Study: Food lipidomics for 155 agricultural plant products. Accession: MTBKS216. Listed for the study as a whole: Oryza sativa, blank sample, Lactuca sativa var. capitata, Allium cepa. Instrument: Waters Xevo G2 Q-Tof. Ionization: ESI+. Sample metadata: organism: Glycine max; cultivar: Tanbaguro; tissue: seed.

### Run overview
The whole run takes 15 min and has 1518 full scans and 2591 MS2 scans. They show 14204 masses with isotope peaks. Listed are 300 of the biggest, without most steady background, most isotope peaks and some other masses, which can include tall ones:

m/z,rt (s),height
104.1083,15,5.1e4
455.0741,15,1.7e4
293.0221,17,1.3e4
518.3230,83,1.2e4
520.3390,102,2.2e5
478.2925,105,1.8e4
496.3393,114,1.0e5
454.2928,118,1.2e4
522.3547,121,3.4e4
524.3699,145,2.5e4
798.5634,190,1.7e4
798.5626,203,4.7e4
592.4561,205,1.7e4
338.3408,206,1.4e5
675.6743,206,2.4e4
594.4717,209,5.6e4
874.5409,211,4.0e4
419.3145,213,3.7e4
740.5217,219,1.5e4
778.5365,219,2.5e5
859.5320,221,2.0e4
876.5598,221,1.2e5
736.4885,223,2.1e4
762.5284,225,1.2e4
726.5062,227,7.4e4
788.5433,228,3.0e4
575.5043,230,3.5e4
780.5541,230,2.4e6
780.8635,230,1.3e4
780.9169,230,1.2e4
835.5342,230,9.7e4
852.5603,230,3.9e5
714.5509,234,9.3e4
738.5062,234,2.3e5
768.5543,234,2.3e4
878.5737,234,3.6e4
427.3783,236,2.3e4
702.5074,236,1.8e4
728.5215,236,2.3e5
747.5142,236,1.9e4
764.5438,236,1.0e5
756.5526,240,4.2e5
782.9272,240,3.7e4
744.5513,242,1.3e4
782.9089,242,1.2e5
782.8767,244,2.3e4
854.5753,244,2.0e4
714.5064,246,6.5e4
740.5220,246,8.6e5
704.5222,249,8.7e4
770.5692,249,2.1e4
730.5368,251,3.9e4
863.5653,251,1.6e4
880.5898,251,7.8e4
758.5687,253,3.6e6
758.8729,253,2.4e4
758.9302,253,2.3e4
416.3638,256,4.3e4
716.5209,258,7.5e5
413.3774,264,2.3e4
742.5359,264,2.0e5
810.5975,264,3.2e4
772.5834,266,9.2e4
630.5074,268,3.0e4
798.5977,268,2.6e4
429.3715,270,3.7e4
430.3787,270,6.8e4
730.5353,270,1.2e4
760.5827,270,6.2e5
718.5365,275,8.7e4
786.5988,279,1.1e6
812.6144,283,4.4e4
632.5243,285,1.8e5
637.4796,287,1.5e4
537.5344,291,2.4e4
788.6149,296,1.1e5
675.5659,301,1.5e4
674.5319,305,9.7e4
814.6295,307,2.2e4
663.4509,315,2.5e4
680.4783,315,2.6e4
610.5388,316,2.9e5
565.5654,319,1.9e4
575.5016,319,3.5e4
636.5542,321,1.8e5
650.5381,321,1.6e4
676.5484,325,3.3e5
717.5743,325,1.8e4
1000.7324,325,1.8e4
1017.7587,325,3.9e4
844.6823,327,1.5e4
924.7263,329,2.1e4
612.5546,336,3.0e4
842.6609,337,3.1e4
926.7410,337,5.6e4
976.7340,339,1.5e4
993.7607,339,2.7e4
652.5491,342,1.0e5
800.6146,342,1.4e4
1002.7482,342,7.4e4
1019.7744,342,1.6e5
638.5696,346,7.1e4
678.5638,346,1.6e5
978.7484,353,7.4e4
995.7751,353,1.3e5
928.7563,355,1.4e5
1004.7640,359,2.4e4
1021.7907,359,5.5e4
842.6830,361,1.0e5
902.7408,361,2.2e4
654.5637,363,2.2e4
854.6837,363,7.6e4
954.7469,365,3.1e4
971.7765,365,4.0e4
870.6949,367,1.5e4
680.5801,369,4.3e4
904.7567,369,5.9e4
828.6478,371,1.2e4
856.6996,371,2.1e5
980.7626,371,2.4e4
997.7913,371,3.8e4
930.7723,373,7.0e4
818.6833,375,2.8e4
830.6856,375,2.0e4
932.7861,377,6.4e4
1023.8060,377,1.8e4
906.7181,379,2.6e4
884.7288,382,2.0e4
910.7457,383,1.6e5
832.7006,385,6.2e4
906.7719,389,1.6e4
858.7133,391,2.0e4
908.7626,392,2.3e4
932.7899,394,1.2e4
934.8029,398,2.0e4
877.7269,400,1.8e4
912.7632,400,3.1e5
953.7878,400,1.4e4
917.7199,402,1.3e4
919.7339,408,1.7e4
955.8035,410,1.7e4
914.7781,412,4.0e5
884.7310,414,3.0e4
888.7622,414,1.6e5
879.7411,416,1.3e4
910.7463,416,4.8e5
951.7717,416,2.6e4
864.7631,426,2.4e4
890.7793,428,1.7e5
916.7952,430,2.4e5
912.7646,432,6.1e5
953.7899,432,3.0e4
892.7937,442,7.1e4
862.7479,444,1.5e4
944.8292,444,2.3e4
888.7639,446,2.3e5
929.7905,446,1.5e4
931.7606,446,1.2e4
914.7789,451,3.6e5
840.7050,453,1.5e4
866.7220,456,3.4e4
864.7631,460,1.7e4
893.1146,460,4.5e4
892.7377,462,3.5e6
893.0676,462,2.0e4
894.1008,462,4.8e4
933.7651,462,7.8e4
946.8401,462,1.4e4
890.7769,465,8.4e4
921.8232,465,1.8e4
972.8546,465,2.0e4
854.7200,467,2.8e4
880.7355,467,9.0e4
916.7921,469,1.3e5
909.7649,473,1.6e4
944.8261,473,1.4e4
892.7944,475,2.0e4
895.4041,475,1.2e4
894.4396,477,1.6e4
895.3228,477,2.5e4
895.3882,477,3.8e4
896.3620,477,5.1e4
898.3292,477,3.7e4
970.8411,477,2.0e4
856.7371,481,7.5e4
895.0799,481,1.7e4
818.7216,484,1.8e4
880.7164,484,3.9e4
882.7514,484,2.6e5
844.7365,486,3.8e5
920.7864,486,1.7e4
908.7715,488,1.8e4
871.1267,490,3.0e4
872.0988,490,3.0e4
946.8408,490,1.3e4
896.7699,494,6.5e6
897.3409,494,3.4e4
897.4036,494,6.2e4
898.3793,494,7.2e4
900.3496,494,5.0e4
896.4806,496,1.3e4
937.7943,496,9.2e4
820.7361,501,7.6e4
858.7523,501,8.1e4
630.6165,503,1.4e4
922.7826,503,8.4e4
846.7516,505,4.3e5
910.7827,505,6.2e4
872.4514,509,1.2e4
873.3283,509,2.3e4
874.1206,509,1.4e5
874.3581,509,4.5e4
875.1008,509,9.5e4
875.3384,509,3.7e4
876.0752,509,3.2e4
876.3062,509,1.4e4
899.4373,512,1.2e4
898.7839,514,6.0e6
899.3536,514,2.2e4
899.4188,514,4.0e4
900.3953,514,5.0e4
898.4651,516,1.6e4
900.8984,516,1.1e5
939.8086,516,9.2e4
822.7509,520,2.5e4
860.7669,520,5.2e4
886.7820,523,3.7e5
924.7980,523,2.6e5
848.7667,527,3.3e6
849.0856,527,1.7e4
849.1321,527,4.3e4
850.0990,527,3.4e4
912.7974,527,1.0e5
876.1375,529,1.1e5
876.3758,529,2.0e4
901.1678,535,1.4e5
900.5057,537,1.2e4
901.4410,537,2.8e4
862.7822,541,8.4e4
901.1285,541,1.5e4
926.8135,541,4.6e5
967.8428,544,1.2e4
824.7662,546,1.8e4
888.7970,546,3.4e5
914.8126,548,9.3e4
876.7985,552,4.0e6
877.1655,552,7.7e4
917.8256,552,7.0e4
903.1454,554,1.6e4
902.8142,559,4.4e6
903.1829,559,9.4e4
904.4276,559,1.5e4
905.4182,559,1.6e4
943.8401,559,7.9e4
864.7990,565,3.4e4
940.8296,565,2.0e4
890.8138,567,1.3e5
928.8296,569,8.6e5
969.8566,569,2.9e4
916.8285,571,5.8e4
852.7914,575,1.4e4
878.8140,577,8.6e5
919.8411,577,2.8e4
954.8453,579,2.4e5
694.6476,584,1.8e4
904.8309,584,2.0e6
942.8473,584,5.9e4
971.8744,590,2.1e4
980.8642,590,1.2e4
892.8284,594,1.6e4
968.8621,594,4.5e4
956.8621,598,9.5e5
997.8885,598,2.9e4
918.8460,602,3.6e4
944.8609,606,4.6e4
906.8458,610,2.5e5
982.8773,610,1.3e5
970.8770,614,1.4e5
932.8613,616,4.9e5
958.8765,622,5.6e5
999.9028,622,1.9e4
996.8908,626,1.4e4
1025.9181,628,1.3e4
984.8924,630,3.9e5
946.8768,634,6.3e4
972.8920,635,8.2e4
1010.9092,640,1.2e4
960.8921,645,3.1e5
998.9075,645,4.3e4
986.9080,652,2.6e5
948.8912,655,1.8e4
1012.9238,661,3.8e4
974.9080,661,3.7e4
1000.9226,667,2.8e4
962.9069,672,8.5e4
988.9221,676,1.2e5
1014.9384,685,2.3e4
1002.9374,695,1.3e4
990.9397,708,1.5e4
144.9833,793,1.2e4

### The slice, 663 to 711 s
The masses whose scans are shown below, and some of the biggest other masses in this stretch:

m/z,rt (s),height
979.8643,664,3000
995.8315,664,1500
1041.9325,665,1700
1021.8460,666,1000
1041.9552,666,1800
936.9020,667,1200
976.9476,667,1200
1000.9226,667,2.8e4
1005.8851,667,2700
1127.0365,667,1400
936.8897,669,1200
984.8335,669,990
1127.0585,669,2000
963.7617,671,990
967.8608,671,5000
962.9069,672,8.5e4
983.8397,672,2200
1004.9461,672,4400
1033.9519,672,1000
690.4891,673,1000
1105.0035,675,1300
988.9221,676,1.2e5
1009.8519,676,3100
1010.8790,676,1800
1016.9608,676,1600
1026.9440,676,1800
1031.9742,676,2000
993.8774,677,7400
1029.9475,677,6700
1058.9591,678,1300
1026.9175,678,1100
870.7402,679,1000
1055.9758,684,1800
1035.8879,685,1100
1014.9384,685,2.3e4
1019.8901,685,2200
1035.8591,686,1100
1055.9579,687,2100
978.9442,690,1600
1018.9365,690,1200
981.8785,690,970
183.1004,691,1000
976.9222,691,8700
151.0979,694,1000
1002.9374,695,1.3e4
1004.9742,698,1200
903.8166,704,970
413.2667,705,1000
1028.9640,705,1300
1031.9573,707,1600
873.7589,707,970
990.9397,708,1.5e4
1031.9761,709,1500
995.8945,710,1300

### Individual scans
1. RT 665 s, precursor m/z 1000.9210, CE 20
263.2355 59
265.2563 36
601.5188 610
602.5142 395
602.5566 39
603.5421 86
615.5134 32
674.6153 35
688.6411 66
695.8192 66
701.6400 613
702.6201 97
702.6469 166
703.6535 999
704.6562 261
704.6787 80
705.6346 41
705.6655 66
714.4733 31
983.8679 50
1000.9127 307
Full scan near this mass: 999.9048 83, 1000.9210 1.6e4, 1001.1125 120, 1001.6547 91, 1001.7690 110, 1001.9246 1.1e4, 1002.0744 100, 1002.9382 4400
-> Composition C64H122NO6+; not identified further. Estimated probability 1.00.
Peak assignments: 701.6400 C46H85O4+; 688.6411 C41H86NO6+; 602.5142 C38H68NO4+; 601.5188 C39H69O4+; 263.2355 C18H31O+

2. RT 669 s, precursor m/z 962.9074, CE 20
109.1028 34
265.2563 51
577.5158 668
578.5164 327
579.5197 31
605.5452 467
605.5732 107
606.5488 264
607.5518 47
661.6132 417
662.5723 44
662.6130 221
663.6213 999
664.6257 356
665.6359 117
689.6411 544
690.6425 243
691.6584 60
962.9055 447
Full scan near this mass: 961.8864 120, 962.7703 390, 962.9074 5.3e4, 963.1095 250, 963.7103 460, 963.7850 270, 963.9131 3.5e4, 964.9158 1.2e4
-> Composition C61H120NO6+; not identified further. Estimated probability 1.00.
Peak assignments: 962.9055 C61H120NO6+ precursor; 691.6584 C45H87O4+; 689.6411 C45H85O4+; 661.6132 C43H81O4+; 606.5488 C38H72NO4+; 577.5158 C37H69O4+

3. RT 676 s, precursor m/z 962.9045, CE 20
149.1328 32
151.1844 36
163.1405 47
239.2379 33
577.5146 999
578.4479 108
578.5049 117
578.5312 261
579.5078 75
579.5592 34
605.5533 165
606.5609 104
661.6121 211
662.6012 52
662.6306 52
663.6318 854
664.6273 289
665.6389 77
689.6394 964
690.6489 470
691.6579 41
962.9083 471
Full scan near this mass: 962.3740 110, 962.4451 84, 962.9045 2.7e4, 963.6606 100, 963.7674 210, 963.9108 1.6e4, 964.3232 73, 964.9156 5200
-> Composition C61H120NO6+; not identified further. This scan alone may not settle the call.

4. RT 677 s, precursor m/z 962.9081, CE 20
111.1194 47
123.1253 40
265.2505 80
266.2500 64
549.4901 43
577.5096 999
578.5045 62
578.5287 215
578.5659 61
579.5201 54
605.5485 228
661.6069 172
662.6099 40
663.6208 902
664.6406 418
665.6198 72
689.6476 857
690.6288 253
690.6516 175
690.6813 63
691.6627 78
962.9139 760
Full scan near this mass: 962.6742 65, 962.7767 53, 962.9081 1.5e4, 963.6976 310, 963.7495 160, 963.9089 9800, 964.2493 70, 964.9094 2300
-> Composition C61H120NO6+; not identified further. Estimated probability 0.96. Class: Glycerolipids. This scan alone may not settle the call.
Peak assignments: 962.9139 C61H120NO6+ precursor; 691.6627 C45H87O4+; 689.6476 C45H85O4+; 605.5485 C39H73O4+; 577.5096 C36H67NO4+•; 549.4901 C35H65O4+

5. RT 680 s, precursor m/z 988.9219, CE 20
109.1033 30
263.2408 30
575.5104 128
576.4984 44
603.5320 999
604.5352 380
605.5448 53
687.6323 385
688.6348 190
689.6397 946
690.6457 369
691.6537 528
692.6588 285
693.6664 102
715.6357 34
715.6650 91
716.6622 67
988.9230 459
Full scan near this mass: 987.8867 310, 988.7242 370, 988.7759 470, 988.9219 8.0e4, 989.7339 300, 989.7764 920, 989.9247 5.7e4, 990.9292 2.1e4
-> Composition C63H122NO6+; not identified further. This scan alone may not settle the call.

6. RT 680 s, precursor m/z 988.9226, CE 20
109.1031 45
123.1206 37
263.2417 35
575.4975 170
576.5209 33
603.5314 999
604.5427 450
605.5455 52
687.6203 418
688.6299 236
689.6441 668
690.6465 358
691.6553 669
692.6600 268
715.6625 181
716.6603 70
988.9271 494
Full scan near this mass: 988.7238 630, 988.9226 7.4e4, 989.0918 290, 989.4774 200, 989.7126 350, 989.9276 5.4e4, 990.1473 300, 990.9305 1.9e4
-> Composition C63H122NO6+; not identified further. This scan alone may not settle the call. Estimated probability 0.97.
Peak assignments: 988.9271 C63H122NO6+ precursor; 715.6625 C47H87O4+; 689.6441 C45H85O4+; 687.6203 C44H81NO4+•; 604.5427 C39H72O4+•; 603.5314 C39H71O4+

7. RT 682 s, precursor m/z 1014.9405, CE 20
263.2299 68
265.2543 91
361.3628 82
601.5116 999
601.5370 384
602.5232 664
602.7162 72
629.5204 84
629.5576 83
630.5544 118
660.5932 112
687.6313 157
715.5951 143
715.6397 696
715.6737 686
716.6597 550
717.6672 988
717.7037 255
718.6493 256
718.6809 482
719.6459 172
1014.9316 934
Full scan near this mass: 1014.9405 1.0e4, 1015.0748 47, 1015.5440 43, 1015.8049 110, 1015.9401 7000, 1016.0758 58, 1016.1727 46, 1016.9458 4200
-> Formula: undetermined. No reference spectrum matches. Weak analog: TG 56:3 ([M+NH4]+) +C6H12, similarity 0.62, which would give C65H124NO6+.

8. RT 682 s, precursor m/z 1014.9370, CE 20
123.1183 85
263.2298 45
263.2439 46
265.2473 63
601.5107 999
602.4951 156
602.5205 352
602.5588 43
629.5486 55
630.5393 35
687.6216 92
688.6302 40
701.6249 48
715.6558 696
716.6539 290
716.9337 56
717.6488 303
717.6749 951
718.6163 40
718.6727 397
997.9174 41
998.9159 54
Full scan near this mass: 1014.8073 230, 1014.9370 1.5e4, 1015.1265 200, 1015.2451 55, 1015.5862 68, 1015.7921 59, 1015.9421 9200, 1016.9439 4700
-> Composition C65H124NO6+; not identified further. Estimated probability 0.94. Class: Glycerolipids. This scan alone may not settle the call.
Peak assignments: 998.9159 C64H120NO6+ (loss of CH4); 997.9174 C65H121O6+ (loss of NH3); 718.6727 C46H88NO4+; 717.6749 C47H89O4+; 716.6539 C46H86NO4+; 715.6558 C47H87O4+; 629.5486 C41H73O4+

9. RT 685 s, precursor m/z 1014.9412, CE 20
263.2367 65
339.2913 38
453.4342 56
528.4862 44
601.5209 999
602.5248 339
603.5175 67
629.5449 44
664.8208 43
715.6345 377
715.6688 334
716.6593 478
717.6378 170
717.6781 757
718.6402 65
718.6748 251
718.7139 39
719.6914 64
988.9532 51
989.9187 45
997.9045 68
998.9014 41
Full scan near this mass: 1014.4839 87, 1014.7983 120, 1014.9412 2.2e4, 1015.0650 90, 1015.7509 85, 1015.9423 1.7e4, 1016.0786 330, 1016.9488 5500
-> Composition C65H124NO6+; not identified further. This scan alone may not settle the call. Estimated probability 0.94.
Peak assignments: 719.6914 C47H91O4+; 718.6748 C46H88NO4+; 717.6781 C47H89O4+; 717.6378 C46H85O5+; 716.6593 C46H86NO4+; 601.5209 C39H69O4+; 263.2367 C18H31O+

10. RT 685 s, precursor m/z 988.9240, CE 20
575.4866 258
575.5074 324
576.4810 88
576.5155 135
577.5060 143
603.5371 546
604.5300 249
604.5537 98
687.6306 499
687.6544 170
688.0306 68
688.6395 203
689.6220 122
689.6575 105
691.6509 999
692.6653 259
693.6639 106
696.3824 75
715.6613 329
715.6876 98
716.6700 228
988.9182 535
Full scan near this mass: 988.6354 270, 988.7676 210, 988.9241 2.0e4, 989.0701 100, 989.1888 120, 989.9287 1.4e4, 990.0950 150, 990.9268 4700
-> Formula: undetermined. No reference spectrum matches. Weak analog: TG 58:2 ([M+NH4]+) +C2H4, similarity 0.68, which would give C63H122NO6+.

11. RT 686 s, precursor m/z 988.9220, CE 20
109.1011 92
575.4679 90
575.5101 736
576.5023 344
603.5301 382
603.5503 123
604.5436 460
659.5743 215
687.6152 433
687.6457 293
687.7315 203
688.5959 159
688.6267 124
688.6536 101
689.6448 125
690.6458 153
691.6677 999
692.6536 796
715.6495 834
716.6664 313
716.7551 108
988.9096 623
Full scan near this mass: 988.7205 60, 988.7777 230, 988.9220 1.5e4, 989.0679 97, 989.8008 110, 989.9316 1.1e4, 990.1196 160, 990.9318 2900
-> Composition C63H122NO6+; not identified further. Estimated probability 0.96. Class: Glycerolipids.
Peak assignments: 716.6664 C47H88O4+•; 715.6495 C46H85NO4+•; 692.6536 C44H86NO4+; 689.6448 C45H85O4+; 688.6267 C44H82NO4+; 688.5959 C44H80O5+•; 687.6457 C42H87O6+; 687.6152 C44H81NO4+•; 604.5436 C39H72O4+•; 576.5023 C36H66NO4+; 109.1011 C8H13+

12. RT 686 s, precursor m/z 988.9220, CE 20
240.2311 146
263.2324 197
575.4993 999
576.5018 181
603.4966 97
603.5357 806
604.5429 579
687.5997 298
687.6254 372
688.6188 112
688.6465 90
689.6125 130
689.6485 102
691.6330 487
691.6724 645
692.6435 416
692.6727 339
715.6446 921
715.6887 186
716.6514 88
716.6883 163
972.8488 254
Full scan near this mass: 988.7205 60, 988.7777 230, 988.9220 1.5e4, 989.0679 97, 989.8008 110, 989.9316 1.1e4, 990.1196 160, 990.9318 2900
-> Composition C63H122NO6+; not identified further.

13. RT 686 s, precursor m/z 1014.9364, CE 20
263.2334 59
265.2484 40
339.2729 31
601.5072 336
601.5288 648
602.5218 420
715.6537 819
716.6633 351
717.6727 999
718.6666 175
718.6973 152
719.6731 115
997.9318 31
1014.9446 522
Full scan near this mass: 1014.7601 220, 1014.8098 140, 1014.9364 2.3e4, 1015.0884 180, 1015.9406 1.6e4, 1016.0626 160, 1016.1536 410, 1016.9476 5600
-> Composition C65H124NO6+; not identified further. Estimated probability 0.97. Class: Glycerolipids. This scan alone may not settle the call.
Peak assignments: 1014.9446 C65H124NO6+ precursor; 718.6666 C46H88NO4+; 717.6727 C47H89O4+; 716.6633 C47H88O4+•; 601.5072 C38H67NO4+•

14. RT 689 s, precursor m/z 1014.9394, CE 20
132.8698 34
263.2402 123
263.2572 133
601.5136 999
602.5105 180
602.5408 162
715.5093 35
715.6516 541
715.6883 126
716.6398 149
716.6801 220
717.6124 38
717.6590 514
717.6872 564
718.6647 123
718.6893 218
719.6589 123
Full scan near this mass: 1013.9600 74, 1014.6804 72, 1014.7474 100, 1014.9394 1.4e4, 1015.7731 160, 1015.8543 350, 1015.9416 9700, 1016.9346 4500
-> Composition C65H124NO6+; not identified further. This scan alone may not settle the call.

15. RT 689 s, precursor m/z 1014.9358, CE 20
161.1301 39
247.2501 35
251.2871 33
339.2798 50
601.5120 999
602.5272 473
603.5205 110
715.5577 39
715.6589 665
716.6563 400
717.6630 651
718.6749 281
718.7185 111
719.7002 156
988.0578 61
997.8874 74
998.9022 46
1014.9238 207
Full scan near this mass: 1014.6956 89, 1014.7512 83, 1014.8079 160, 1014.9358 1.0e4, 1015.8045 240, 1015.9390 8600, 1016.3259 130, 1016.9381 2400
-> Composition C65H124NO6+; not identified further. Estimated probability 0.98.
Peak assignments: 718.6749 C46H88NO4+; 717.6630 C46H87NO4+•; 716.6563 C46H86NO4+; 715.6589 C47H87O4+; 603.5205 C38H69NO4+•; 602.5272 C39H70O4+•

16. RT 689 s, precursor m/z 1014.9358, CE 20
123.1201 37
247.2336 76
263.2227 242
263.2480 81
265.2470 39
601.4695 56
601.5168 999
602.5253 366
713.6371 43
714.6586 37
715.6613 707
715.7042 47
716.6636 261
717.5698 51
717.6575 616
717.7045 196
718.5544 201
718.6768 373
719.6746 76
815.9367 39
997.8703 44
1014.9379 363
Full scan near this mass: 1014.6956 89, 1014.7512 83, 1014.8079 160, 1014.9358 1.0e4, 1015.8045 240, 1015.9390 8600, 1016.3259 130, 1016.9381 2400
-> Likely formula C65H120O6 ([M+NH4]+, ion C65H124NO6+). This scan alone may not settle the call. Estimated probability 0.89.
Peak assignments: 1014.9379 C65H124NO6+ precursor; 715.6613 C47H87O4+; 602.5253 C39H70O4+•; 601.5168 C39H69O4+; 263.2227 C14H31O4+

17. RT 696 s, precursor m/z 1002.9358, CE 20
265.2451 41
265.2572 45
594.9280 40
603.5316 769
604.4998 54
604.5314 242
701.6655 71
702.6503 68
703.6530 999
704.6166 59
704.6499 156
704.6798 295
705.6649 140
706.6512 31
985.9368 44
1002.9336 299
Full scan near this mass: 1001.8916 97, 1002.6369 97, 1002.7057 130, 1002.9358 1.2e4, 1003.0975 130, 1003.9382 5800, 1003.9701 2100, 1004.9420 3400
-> Composition C64H124NO6+; not identified further. This scan alone may not settle the call.

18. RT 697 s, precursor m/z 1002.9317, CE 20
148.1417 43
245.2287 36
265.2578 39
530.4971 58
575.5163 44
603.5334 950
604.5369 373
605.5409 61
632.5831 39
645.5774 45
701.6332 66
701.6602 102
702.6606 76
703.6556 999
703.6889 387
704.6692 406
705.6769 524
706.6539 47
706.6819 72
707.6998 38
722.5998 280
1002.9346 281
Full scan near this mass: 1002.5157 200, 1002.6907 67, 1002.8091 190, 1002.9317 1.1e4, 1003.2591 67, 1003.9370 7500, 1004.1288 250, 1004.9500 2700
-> Tentative composition C64H124NO6+.
Peak assignments: 1002.9346 C64H124NO6+ precursor; 705.6769 C46H89O4+; 703.6556 C46H87O4+; 702.6606 C42H88NO6+; 603.5334 C39H71O4+

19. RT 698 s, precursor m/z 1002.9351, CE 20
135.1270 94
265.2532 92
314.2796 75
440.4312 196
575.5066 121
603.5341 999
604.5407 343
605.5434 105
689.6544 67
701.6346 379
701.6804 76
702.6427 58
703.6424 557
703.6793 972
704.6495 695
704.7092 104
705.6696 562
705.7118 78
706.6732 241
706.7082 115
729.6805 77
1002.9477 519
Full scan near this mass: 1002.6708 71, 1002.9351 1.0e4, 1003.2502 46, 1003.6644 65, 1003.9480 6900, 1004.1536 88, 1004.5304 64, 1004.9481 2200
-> Tentative composition C64H124NO6+. Estimated probability 0.76.
Peak assignments: 1002.9477 C64H124NO6+ precursor; 706.7082 C46H92NO3+; 705.7118 C47H93O3+; 702.6427 C45H84NO4+; 701.6804 C47H89O3+; 701.6346 C45H83NO4+•; 604.5407 C39H72O4+•; 603.5341 C39H71O4+; 575.5066 C37H67O4+; 265.2532 C18H33O+

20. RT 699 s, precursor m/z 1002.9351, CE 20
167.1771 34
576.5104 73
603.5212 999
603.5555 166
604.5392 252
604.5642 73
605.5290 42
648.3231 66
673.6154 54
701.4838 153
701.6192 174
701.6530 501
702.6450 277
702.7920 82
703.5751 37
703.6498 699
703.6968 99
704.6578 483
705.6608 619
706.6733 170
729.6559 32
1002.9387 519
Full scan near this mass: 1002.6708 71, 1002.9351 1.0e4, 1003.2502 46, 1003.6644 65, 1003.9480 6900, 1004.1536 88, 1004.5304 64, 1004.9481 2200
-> Tentative composition C64H124NO6+. Estimated probability 0.76.
Peak assignments: 1002.9387 C64H124NO6+ precursor; 706.6733 C45H88NO4+; 704.6578 C45H86NO4+; 703.6968 C47H91O3+; 703.6498 C45H85NO4+•; 673.6154 C44H81O4+; 604.5642 C39H74NO3+; 604.5392 C39H72O4+•; 603.5555 C36H75O6+; 603.5212 C38H69NO4+•

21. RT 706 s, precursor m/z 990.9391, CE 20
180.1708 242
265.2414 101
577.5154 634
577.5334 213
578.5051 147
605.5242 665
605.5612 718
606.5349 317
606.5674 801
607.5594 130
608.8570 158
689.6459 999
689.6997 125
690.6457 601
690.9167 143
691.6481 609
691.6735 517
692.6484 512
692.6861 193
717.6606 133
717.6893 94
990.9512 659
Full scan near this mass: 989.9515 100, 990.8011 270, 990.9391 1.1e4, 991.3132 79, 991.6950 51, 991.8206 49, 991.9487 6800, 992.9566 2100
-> Composition C63H124NO6+; not identified further.

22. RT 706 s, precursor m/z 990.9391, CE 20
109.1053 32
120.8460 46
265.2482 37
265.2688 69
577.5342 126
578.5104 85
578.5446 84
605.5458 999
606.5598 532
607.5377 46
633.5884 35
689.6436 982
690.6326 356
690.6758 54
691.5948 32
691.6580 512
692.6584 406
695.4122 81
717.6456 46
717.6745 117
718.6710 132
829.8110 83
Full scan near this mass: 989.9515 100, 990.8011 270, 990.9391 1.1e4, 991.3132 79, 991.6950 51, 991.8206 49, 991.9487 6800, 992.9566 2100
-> Composition C63H124NO6+; not identified further. Estimated probability 0.93. Class: Glycerolipids. This scan alone may not settle the call.
Peak assignments: 718.6710 C46H88NO4+; 717.6745 C47H89O4+; 692.6584 C44H86NO4+; 691.6580 C45H87O4+; 690.6758 C45H88NO3+; 689.6436 C45H85O4+

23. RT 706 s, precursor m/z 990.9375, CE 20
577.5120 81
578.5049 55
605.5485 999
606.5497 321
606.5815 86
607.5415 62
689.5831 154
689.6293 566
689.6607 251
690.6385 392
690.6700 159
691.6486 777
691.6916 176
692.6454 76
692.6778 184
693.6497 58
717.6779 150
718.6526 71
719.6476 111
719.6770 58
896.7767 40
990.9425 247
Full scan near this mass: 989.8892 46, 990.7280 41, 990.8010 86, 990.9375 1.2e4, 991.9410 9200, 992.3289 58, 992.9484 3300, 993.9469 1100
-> Composition C63H124NO6+; not identified further. This scan alone may not settle the call. Estimated probability 0.95.
Peak assignments: 990.9425 C63H124NO6+ precursor; 717.6779 C47H89O4+; 690.6385 C44H84NO4+; 689.6293 C44H83NO4+•; 606.5815 C39H76NO3+; 605.5485 C39H73O4+

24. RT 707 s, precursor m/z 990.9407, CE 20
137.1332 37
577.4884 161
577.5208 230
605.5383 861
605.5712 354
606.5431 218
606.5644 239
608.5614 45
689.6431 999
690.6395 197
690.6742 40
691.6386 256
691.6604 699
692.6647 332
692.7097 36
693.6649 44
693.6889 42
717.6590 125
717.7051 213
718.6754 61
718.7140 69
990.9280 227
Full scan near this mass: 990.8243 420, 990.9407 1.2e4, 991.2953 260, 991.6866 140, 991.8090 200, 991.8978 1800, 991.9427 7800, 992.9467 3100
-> Composition C63H124NO6+; not identified further. Estimated probability 0.98. Class: Glycerolipids. This scan alone may not settle the call.
Peak assignments: 718.6754 C46H88NO4+; 717.6590 C46H87NO4+•; 691.6604 C45H87O4+; 690.6395 C44H84NO4+; 689.6431 C45H85O4+; 608.5614 C38H74NO4+; 605.5383 C38H71NO4+•; 577.5208 C37H69O4+

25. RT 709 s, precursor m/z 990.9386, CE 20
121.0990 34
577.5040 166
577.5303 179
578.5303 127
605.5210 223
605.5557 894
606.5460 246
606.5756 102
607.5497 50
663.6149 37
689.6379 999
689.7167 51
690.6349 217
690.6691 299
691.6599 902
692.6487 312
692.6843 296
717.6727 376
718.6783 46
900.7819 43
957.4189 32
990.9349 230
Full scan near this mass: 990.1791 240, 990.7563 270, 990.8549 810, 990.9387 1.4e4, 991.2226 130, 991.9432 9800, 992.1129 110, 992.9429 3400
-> Composition C63H124NO6+; not identified further. This scan alone may not settle the call.

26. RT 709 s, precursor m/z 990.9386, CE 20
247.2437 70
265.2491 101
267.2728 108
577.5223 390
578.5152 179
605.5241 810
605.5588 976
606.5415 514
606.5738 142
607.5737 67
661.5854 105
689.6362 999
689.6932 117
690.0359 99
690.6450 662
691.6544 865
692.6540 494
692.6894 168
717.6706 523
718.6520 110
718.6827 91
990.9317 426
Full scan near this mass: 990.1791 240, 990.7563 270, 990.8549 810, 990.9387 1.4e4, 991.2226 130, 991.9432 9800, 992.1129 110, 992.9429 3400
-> Composition C63H124NO6+; not identified further. This scan alone may not settle the call.

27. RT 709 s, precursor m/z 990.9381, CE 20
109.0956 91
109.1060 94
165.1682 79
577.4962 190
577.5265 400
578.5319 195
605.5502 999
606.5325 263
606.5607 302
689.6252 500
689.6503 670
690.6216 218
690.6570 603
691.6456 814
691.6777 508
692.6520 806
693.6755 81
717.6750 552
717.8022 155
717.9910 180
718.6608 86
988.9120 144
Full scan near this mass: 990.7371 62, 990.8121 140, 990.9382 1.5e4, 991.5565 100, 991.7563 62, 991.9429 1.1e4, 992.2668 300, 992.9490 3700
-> Composition C63H124NO6+; not identified further. This scan alone may not settle the call.

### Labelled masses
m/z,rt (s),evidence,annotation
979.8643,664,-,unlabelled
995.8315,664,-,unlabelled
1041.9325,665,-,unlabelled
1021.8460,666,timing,probably [M+K]+ of the molecule that gives 1000.9226 (C64H118O6)
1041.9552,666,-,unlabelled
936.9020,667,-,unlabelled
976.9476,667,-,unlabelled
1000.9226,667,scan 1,"C64H122NO6+, which with 1005.8851 and 1021.8460 fits [M+NH4]+ of C64H118O6"
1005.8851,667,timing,probably [M+Na]+ of the molecule that gives 1000.9226 (C64H118O6)
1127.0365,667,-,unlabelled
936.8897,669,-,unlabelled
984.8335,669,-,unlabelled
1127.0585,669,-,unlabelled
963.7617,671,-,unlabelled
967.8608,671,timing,probably [M+Na]+ of the molecule that gives 962.9069 (C61H116O6)
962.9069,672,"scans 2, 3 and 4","C61H120NO6+, which with 967.8608 and 983.8397 fits [M+NH4]+ of C61H116O6"
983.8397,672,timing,probably [M+K]+ of the molecule that gives 962.9069 (C61H116O6)
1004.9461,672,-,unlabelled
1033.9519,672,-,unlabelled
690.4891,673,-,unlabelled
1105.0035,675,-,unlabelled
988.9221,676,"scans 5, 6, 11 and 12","probably C63H122NO6+, which with 993.8774 and 1009.8519 fits [M+NH4]+ of C63H118O6"
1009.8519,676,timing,probably [M+K]+ of the molecule that gives 988.9221 (C63H118O6)
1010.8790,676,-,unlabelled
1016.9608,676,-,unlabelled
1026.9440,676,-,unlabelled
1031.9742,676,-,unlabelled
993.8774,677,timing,probably [M+Na]+ of the molecule that gives 988.9221 (C63H118O6)
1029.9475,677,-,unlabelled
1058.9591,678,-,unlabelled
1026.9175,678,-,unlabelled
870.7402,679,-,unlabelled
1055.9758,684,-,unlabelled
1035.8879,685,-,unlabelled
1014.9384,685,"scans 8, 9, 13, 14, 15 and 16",probably C65H120O6 [M+NH4]+
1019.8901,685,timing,probably [M+Na]+ of the molecule that gives 1014.9384 (C65H120O6)
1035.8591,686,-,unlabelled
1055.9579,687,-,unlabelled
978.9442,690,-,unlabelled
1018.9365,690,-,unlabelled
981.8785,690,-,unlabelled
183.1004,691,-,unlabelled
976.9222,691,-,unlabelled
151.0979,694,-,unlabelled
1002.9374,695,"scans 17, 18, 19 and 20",probably C64H124NO6+
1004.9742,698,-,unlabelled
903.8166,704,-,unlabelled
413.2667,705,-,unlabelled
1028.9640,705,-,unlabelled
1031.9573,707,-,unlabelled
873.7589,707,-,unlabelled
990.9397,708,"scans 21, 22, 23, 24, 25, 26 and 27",probably C63H124NO6+
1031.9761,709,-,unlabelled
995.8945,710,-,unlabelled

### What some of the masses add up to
- At 667 s, 3 masses probably come from one molecule, C64H118O6: 1000.9226 [M+NH4]+, 1005.8851 [M+Na]+ and 1021.8460 [M+K]+.
- At 672 s, 3 masses probably come from one molecule, C61H116O6: 962.9069 [M+NH4]+, 967.8608 [M+Na]+ and 983.8397 [M+K]+.
- At 676 s, 3 masses probably come from one molecule, C63H118O6: 988.9221 [M+NH4]+, 993.8774 [M+Na]+ and 1009.8519 [M+K]+.
- At 685 s, 2 masses probably come from one molecule, C65H120O6: 1014.9384 [M+NH4]+ and 1019.8901 [M+Na]+.